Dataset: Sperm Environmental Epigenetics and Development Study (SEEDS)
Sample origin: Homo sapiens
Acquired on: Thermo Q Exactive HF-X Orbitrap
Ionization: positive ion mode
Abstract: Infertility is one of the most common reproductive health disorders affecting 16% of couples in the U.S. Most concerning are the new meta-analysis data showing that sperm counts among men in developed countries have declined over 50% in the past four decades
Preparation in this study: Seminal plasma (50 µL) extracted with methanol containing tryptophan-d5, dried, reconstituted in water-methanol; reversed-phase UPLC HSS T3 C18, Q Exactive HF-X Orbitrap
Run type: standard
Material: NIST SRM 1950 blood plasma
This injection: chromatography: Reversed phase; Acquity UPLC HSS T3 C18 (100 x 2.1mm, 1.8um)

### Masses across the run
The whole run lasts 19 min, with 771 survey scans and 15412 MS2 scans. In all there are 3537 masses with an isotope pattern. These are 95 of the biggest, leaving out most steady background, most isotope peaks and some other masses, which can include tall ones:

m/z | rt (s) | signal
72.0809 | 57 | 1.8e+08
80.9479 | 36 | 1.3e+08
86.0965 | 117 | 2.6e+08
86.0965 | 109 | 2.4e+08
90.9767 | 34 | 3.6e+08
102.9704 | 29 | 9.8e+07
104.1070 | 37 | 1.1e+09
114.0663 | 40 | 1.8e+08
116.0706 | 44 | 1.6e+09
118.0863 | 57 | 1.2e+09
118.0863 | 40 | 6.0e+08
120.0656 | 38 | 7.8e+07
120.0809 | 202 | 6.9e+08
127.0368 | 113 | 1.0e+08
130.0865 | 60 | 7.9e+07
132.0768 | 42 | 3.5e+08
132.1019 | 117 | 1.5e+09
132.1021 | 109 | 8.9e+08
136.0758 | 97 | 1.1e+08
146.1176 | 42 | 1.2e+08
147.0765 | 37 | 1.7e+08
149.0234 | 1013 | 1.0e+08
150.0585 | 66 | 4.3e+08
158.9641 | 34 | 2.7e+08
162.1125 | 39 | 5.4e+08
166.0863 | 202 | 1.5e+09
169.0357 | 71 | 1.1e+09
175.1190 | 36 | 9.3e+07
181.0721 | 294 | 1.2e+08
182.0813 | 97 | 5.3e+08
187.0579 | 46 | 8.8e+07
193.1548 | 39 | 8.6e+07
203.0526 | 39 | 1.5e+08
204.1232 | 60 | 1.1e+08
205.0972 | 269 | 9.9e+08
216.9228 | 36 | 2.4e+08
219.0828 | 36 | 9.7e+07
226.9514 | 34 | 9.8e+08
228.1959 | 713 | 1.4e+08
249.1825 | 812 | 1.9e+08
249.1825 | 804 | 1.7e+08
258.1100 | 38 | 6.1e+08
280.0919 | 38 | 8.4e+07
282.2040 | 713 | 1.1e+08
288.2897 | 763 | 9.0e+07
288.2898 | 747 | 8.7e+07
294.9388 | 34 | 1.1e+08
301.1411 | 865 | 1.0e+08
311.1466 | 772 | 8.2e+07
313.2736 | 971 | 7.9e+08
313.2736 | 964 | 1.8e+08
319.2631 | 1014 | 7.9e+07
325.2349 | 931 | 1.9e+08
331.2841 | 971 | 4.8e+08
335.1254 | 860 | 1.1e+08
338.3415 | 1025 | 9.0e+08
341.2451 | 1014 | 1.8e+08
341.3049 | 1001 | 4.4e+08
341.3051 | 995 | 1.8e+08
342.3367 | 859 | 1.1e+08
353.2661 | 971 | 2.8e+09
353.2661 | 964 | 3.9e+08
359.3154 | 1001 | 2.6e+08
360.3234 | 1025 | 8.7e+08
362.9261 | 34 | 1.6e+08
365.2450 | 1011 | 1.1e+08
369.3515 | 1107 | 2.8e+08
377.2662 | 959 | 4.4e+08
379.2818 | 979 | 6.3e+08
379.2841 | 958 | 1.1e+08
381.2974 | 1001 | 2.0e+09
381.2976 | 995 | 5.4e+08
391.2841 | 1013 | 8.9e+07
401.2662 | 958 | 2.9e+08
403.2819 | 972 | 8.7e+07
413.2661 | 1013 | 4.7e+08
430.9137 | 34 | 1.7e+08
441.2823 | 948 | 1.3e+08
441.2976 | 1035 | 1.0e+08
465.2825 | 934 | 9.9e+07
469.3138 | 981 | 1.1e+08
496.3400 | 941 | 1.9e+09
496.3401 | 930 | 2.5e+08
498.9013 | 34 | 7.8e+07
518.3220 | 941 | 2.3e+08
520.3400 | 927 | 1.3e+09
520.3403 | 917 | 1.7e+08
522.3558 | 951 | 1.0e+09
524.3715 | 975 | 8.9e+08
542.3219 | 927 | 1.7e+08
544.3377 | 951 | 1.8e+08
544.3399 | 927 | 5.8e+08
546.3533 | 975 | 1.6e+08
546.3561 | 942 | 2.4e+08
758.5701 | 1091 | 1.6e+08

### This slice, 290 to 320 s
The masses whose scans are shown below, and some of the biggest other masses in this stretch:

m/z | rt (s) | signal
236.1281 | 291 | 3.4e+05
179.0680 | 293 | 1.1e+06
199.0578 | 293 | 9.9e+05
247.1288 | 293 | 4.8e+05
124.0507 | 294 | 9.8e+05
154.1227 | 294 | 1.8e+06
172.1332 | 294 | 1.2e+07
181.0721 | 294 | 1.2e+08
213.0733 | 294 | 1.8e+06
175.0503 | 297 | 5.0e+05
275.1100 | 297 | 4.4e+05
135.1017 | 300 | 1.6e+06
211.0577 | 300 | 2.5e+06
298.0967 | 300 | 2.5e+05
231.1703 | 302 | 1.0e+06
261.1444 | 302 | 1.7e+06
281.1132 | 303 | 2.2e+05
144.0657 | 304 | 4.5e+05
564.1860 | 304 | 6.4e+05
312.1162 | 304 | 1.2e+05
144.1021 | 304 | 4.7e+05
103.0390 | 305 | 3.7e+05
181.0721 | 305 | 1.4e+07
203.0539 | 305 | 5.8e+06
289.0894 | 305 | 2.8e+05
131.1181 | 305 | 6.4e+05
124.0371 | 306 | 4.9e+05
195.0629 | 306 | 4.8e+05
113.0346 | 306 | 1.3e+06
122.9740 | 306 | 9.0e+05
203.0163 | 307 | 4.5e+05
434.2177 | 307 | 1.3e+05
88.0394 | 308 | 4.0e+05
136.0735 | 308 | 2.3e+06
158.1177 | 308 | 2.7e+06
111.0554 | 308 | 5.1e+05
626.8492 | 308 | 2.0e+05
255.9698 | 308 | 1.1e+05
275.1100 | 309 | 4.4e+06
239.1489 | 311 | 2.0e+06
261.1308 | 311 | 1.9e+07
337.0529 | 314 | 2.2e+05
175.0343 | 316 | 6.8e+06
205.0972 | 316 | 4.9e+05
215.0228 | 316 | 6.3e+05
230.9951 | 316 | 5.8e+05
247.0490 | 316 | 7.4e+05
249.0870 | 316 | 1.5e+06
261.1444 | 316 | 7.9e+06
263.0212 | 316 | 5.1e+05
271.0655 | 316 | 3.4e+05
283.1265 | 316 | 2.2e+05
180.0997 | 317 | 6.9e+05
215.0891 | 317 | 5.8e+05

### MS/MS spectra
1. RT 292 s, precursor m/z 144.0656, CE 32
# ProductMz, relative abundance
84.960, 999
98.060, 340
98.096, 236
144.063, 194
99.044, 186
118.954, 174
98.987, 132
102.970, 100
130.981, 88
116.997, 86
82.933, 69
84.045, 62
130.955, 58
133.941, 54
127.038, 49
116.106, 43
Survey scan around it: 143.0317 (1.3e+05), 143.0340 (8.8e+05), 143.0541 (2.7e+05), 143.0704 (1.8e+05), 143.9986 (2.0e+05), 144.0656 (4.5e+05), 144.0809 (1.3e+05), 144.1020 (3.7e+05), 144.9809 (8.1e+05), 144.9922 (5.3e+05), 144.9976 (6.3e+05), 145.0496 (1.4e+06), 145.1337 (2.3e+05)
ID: Ion formula probably C6H10NO3+. This ion alone may not settle the call. Much of the strong signal is not assigned to this ion. The spectrum may be mixed.

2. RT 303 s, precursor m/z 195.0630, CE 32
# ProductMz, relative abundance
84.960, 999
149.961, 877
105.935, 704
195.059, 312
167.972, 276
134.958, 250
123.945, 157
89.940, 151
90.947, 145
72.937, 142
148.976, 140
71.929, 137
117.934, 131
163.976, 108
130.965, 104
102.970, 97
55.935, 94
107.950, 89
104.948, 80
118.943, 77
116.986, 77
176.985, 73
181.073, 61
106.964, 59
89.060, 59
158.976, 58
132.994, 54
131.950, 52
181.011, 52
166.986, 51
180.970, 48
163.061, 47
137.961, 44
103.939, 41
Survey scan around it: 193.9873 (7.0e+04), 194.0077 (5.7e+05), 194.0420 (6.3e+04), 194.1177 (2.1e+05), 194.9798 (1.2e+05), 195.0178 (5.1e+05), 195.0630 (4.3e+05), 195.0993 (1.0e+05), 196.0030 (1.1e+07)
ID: Reads as inorganic or metal-containing ion. Estimated probability 0.80. The spectrum may be mixed.

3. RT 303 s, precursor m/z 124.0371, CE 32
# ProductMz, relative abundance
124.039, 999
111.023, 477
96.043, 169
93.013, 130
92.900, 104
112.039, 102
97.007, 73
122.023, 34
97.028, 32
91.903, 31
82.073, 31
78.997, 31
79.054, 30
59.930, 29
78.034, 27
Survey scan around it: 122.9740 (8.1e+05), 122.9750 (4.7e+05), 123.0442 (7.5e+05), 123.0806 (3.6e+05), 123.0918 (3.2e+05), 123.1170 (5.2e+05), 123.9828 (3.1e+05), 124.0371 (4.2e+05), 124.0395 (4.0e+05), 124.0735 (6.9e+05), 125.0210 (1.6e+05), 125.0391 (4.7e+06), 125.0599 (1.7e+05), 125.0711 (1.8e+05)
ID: Mass differences fit CO to 96.043. Formula: undetermined. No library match. The spectrum may be mixed.

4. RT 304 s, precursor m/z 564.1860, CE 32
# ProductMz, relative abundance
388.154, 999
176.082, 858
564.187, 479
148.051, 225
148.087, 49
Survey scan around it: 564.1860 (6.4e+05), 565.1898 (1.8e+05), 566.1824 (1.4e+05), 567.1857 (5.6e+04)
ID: Ion C25H31ClN5O8+, likely [M+H]+ of C25H30ClN5O8; structure open. Estimated probability 0.95. Class: Diazinanes.
Assigned peaks: 564.187 C25H31ClN5O8+ precursor; 388.154 C19H23ClN5O2+; 176.082 C9H10N3O+; 148.087 C8H10N3+; 148.051 C7H6N3O+
Candidates for C25H30ClN5O8 [M+H]+, with the chance of each: O=C(O)C1OC(Oc2ccc(N3CCN(CCCn4nc5ccccn5c4=O)CC3)cc2Cl)C(O)C(O)C1O (in silico) 0.21; something else 0.79

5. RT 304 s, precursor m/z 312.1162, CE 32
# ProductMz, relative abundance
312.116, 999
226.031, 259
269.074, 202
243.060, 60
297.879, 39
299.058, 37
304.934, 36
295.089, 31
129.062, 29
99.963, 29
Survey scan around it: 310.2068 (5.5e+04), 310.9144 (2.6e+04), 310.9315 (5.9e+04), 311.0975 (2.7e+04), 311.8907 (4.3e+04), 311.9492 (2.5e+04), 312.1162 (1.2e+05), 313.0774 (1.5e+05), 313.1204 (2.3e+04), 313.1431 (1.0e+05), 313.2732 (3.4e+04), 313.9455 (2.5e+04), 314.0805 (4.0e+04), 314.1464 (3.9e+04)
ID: Composition C17H18N3OS+; not identified further.

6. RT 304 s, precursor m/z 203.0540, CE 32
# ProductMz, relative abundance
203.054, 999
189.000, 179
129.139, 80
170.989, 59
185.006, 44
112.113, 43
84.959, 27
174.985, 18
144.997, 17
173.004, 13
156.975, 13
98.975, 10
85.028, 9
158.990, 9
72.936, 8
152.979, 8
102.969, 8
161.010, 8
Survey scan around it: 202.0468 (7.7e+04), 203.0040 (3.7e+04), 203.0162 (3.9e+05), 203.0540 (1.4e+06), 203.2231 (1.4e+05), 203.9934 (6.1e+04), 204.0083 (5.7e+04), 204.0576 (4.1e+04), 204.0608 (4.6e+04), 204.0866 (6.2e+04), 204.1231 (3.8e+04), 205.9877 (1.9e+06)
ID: Ion formula probably C7H8N4NaO2+. This ion alone may not settle the call.

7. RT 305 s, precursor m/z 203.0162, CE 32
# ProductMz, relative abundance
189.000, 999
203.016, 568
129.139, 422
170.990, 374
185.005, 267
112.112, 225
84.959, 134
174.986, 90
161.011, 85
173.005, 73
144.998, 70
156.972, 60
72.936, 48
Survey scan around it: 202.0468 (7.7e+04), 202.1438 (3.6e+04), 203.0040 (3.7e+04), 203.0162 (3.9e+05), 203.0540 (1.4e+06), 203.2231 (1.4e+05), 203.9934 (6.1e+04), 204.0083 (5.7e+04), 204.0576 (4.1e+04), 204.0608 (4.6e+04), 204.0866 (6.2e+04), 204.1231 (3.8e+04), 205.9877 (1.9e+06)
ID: Composition C5H8NaO7+; not identified further. Estimated probability 0.94.
Assigned peaks: 203.016 C5H8NaO7+ precursor; 189.000 C4H6NaO7+; 185.005 C5H6NaO6+; 170.990 C4H4NaO6+

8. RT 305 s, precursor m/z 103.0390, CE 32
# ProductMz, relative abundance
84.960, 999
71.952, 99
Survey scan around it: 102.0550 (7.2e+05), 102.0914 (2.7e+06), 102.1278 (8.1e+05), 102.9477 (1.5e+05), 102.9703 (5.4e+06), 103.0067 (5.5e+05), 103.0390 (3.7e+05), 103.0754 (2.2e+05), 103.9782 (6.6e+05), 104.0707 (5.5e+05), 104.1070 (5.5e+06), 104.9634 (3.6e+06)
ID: Ion C4H7O3+, likely [M+H]+ of C4H6O3; structure open. Much of the strong signal is not assigned to this ion. The spectrum may be mixed.

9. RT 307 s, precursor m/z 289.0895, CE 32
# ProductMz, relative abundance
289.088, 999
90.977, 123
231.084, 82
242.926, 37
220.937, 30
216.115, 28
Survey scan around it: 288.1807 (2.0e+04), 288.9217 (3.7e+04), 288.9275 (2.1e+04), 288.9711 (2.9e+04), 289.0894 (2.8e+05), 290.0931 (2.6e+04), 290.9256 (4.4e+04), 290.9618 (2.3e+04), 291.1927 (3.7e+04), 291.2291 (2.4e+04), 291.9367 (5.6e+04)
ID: Composition C10H18NaO8+; not identified further. This scan alone may not settle the call.

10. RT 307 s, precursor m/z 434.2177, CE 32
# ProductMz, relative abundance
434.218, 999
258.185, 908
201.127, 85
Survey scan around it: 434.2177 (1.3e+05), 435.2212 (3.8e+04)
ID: [M+H]+ of C23H31NO7; a weak lead is dextrorphan O-glucuronide, CN1CCC23CCCCC2C1Cc1ccc(OC2OC(C(=O)O)C(O)C(O)C2O)cc13 or something close to it. Estimated probability 0.67. Class: Morphinans.
Assigned peaks: 434.218 C23H32NO7+ precursor; 258.185 C17H24NO+; 201.127 C14H17O+

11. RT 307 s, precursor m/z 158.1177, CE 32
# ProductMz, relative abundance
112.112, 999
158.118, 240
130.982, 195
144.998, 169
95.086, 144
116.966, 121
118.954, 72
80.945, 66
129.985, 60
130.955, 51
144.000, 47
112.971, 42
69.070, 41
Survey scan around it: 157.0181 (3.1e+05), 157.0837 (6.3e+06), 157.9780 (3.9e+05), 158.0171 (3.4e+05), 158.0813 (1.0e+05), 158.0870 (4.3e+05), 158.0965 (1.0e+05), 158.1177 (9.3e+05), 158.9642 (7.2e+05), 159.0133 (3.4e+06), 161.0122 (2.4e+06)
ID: Ion C8H16NO2+, likely [M+H]+ of C8H15NO2; structure open. Estimated probability 0.83. Class: Carboxylic acids and derivatives. The spectrum may be mixed.
Assigned peaks: 158.118 C8H16NO2+ precursor; 112.112 C7H14N+; 95.086 C7H11+; 69.070 C5H9+
Candidates for C8H15NO2 [M+H]+, with the chance of each: 2-aminooct-5-enoic acid, CCC=CCCC(N)C(=O)O 0.44; 5-propylpyrrolidine-2-carboxylic acid, CCCC1CCC(C(=O)O)N1 0.04; something else 0.52

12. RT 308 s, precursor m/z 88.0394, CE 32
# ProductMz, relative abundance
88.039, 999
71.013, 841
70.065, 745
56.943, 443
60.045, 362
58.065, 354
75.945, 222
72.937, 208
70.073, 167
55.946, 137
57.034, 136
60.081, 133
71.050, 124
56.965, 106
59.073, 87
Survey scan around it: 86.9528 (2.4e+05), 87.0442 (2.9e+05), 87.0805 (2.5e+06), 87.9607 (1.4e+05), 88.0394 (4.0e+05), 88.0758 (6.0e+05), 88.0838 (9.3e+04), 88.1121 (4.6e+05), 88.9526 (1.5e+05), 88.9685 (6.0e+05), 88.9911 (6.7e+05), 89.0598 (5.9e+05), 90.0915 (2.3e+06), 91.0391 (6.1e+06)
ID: Ion C3H6NO2+, likely [M+H]+ of C3H5NO2; structure open. The spectrum may be mixed.

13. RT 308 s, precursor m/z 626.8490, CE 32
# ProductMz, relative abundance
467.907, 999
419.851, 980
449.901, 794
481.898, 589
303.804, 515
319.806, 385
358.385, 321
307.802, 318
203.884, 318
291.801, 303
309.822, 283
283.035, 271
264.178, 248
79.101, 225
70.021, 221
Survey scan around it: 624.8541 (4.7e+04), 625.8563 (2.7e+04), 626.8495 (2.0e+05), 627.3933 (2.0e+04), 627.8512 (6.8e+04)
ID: Reads as inorganic or metal-containing ion. Estimated probability 0.80.

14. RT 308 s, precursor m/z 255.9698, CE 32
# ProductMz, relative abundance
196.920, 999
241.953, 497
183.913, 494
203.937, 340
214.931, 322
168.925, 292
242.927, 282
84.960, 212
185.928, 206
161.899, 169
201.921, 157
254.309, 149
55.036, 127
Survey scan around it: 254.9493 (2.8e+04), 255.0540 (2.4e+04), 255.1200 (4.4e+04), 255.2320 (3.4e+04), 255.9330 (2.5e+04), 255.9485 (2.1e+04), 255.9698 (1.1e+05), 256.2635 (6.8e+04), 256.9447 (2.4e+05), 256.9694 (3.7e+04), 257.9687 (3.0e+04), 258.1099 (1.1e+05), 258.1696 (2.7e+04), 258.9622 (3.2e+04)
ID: Reads as inorganic or metal-containing ion. Estimated probability 0.80. The spectrum may be mixed.

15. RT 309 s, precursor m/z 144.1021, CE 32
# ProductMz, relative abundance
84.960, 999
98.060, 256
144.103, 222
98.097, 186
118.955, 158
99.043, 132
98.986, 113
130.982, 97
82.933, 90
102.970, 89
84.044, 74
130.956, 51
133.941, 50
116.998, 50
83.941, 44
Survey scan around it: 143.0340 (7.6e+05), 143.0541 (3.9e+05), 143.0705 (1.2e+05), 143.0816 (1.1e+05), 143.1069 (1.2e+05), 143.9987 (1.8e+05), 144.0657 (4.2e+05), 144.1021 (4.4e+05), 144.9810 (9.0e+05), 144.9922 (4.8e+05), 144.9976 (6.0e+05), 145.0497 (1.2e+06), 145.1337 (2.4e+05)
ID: Composition C7H14NO2+; not identified further. The spectrum may be mixed.

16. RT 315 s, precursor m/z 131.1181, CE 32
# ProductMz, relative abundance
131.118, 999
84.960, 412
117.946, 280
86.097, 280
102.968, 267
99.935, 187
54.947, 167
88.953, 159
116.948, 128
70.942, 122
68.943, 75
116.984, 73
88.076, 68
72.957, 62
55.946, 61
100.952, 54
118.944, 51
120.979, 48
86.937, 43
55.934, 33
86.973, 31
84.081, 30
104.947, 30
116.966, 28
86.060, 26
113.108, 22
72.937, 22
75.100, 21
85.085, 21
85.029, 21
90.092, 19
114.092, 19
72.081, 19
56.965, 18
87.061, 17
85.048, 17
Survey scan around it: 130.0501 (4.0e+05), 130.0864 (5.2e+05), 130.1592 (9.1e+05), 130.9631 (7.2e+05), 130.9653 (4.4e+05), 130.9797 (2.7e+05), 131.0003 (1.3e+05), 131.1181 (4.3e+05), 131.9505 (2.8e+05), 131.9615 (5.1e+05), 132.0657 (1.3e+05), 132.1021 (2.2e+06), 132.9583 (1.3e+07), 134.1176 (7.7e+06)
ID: Reads as inorganic or metal-containing ion. Estimated probability 0.80. The spectrum may be mixed.

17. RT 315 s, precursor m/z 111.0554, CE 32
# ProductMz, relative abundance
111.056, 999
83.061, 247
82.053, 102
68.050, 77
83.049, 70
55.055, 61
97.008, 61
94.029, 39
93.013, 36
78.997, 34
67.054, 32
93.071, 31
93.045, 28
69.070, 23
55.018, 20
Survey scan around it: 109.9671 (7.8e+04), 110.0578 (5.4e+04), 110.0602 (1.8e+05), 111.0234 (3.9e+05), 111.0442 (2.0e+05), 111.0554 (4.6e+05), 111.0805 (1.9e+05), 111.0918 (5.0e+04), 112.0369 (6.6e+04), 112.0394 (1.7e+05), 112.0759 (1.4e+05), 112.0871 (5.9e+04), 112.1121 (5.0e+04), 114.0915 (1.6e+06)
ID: Ion C5H7N2O+, likely [M+H]+ of C5H6N2O; structure open. Estimated probability 0.80. The spectrum may be mixed.
Assigned peaks: 111.056 C5H7N2O+ precursor; 94.029 C5H4NO+; 93.045 C5H5N2+; 83.061 C4H7N2+; 68.050 C4H6N+; 55.055 C4H7+; 55.018 C3H3O+
Candidates for C5H6N2O [M+H]+, with the chance of each: Imidazole-4-acetaldehyde, O=CCc1c[nH]cn1 0.25; something else 0.75

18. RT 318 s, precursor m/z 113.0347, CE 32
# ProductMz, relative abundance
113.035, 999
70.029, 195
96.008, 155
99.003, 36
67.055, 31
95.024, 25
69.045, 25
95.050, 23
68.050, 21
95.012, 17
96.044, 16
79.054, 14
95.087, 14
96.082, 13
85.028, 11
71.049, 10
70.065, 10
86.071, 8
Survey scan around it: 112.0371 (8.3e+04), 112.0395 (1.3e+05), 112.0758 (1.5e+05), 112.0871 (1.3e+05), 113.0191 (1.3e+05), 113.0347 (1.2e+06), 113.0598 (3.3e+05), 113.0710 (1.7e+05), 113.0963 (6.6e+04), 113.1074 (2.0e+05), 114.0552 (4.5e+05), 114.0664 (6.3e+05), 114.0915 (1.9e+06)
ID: [M+H]+ of C4H4N2O2; best candidate, uncertain: Uracil, O=c1cc[nH]c(=O)[nH]1. Estimated probability 0.66. The spectrum may be mixed.
Assigned peaks: 113.035 C4H5N2O2+ precursor; 96.008 C4H2NO2+; 95.024 C4H3N2O+; 70.029 C3H4NO+; 69.045 C3H5N2+
Candidates for C4H4N2O2 [M+H]+, with the chance of each: Uracil, O=c1cc[nH]c(=O)[nH]1 0.66; something else 0.34

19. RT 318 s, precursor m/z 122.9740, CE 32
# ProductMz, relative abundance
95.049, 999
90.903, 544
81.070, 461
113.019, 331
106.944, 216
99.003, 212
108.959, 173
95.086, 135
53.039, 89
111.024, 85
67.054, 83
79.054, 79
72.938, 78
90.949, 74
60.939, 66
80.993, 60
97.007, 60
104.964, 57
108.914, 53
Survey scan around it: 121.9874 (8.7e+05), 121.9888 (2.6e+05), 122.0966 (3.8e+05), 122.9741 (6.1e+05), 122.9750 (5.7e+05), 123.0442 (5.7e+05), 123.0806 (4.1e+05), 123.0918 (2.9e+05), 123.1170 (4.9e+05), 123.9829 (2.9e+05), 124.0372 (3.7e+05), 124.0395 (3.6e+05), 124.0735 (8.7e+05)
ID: Formula: undetermined. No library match. The spectrum may be mixed.

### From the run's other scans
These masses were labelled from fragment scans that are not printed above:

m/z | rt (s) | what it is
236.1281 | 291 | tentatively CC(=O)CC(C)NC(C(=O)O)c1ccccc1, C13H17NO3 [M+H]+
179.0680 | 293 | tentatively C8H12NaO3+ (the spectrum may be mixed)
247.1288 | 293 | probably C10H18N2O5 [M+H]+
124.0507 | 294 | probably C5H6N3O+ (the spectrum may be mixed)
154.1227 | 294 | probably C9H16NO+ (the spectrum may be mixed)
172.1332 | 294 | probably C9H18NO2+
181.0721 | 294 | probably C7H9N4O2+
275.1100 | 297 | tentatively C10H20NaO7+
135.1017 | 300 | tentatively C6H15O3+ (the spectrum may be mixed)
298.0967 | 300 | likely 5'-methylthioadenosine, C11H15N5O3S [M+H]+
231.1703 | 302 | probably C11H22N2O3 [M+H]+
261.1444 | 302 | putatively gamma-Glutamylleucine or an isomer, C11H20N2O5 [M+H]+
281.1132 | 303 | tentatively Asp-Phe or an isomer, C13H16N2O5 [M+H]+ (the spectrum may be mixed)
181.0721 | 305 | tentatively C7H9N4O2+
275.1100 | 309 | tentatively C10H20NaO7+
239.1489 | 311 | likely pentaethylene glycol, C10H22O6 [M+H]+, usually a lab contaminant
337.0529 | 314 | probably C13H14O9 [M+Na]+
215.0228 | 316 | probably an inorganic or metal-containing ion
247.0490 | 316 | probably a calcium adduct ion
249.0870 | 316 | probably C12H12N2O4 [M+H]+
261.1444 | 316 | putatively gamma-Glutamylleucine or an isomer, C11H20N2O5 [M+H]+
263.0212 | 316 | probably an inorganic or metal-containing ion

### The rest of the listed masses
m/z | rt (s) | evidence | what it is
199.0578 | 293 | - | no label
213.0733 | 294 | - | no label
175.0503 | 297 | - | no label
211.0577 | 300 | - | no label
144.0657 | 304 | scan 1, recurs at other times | tentatively C6H10NO3+ (the spectrum may be mixed) (perhaps background, or a peak's tail)
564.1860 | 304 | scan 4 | probably C25H30ClN5O8 [M+H]+
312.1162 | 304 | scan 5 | probably C17H18N3OS+
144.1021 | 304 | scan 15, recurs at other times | probably C7H14NO2+ (the spectrum may be mixed) (perhaps background, or a peak's tail)
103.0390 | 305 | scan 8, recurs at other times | probably C4H6O3 [M+H]+ (the spectrum may be mixed) (perhaps background, or a peak's tail)
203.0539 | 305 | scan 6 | tentatively C7H8N4NaO2+
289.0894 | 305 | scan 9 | probably C10H18NaO8+
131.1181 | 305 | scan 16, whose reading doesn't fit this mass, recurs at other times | no label (perhaps background, or a peak's tail)
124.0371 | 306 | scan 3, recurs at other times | no label (perhaps background, or a peak's tail)
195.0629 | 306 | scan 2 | probably an inorganic or metal-containing ion
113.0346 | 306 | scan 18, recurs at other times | tentatively Uracil, C4H4N2O2 [M+H]+ (the spectrum may be mixed) (perhaps background, or a peak's tail)
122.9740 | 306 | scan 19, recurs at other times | no label (perhaps background, or a peak's tail)
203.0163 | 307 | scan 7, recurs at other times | C5H8NaO7+ (perhaps background, or a peak's tail)
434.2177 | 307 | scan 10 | tentatively dextrorphan O-glucuronide or an isomer, C23H31NO7 [M+H]+
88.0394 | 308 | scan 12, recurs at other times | probably C3H5NO2 [M+H]+ (the spectrum may be mixed) (perhaps background, or a peak's tail)
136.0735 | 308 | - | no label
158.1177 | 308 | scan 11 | probably C8H15NO2 [M+H]+ (the spectrum may be mixed)
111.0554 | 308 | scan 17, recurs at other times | probably C5H6N2O [M+H]+ (the spectrum may be mixed) (perhaps background, or a peak's tail)
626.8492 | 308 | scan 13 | probably an inorganic or metal-containing ion
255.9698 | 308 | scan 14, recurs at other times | probably an inorganic or metal-containing ion (perhaps background, or a peak's tail)
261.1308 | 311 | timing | probably [M+Na]+ of the molecule that gives 239.1489 (likely pentaethylene glycol), usually a lab contaminant
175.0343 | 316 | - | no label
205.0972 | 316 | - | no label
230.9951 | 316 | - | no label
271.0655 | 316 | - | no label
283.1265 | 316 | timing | probably [M+Na]+ of the molecule that gives 261.1444 (putatively gamma-Glutamylleucine or an isomer)
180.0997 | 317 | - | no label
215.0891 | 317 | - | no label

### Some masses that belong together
- At 311 s, 2 masses probably come from one molecule, likely pentaethylene glycol (C10H22O6), usually a lab contaminant: 239.1489 [M+H]+ and 261.1308 [M+Na]+.
- At 316 s, 2 masses probably come from one molecule, putatively gamma-Glutamylleucine or an isomer (C11H20N2O5): 261.1444 [M+H]+ and 283.1265 [M+Na]+.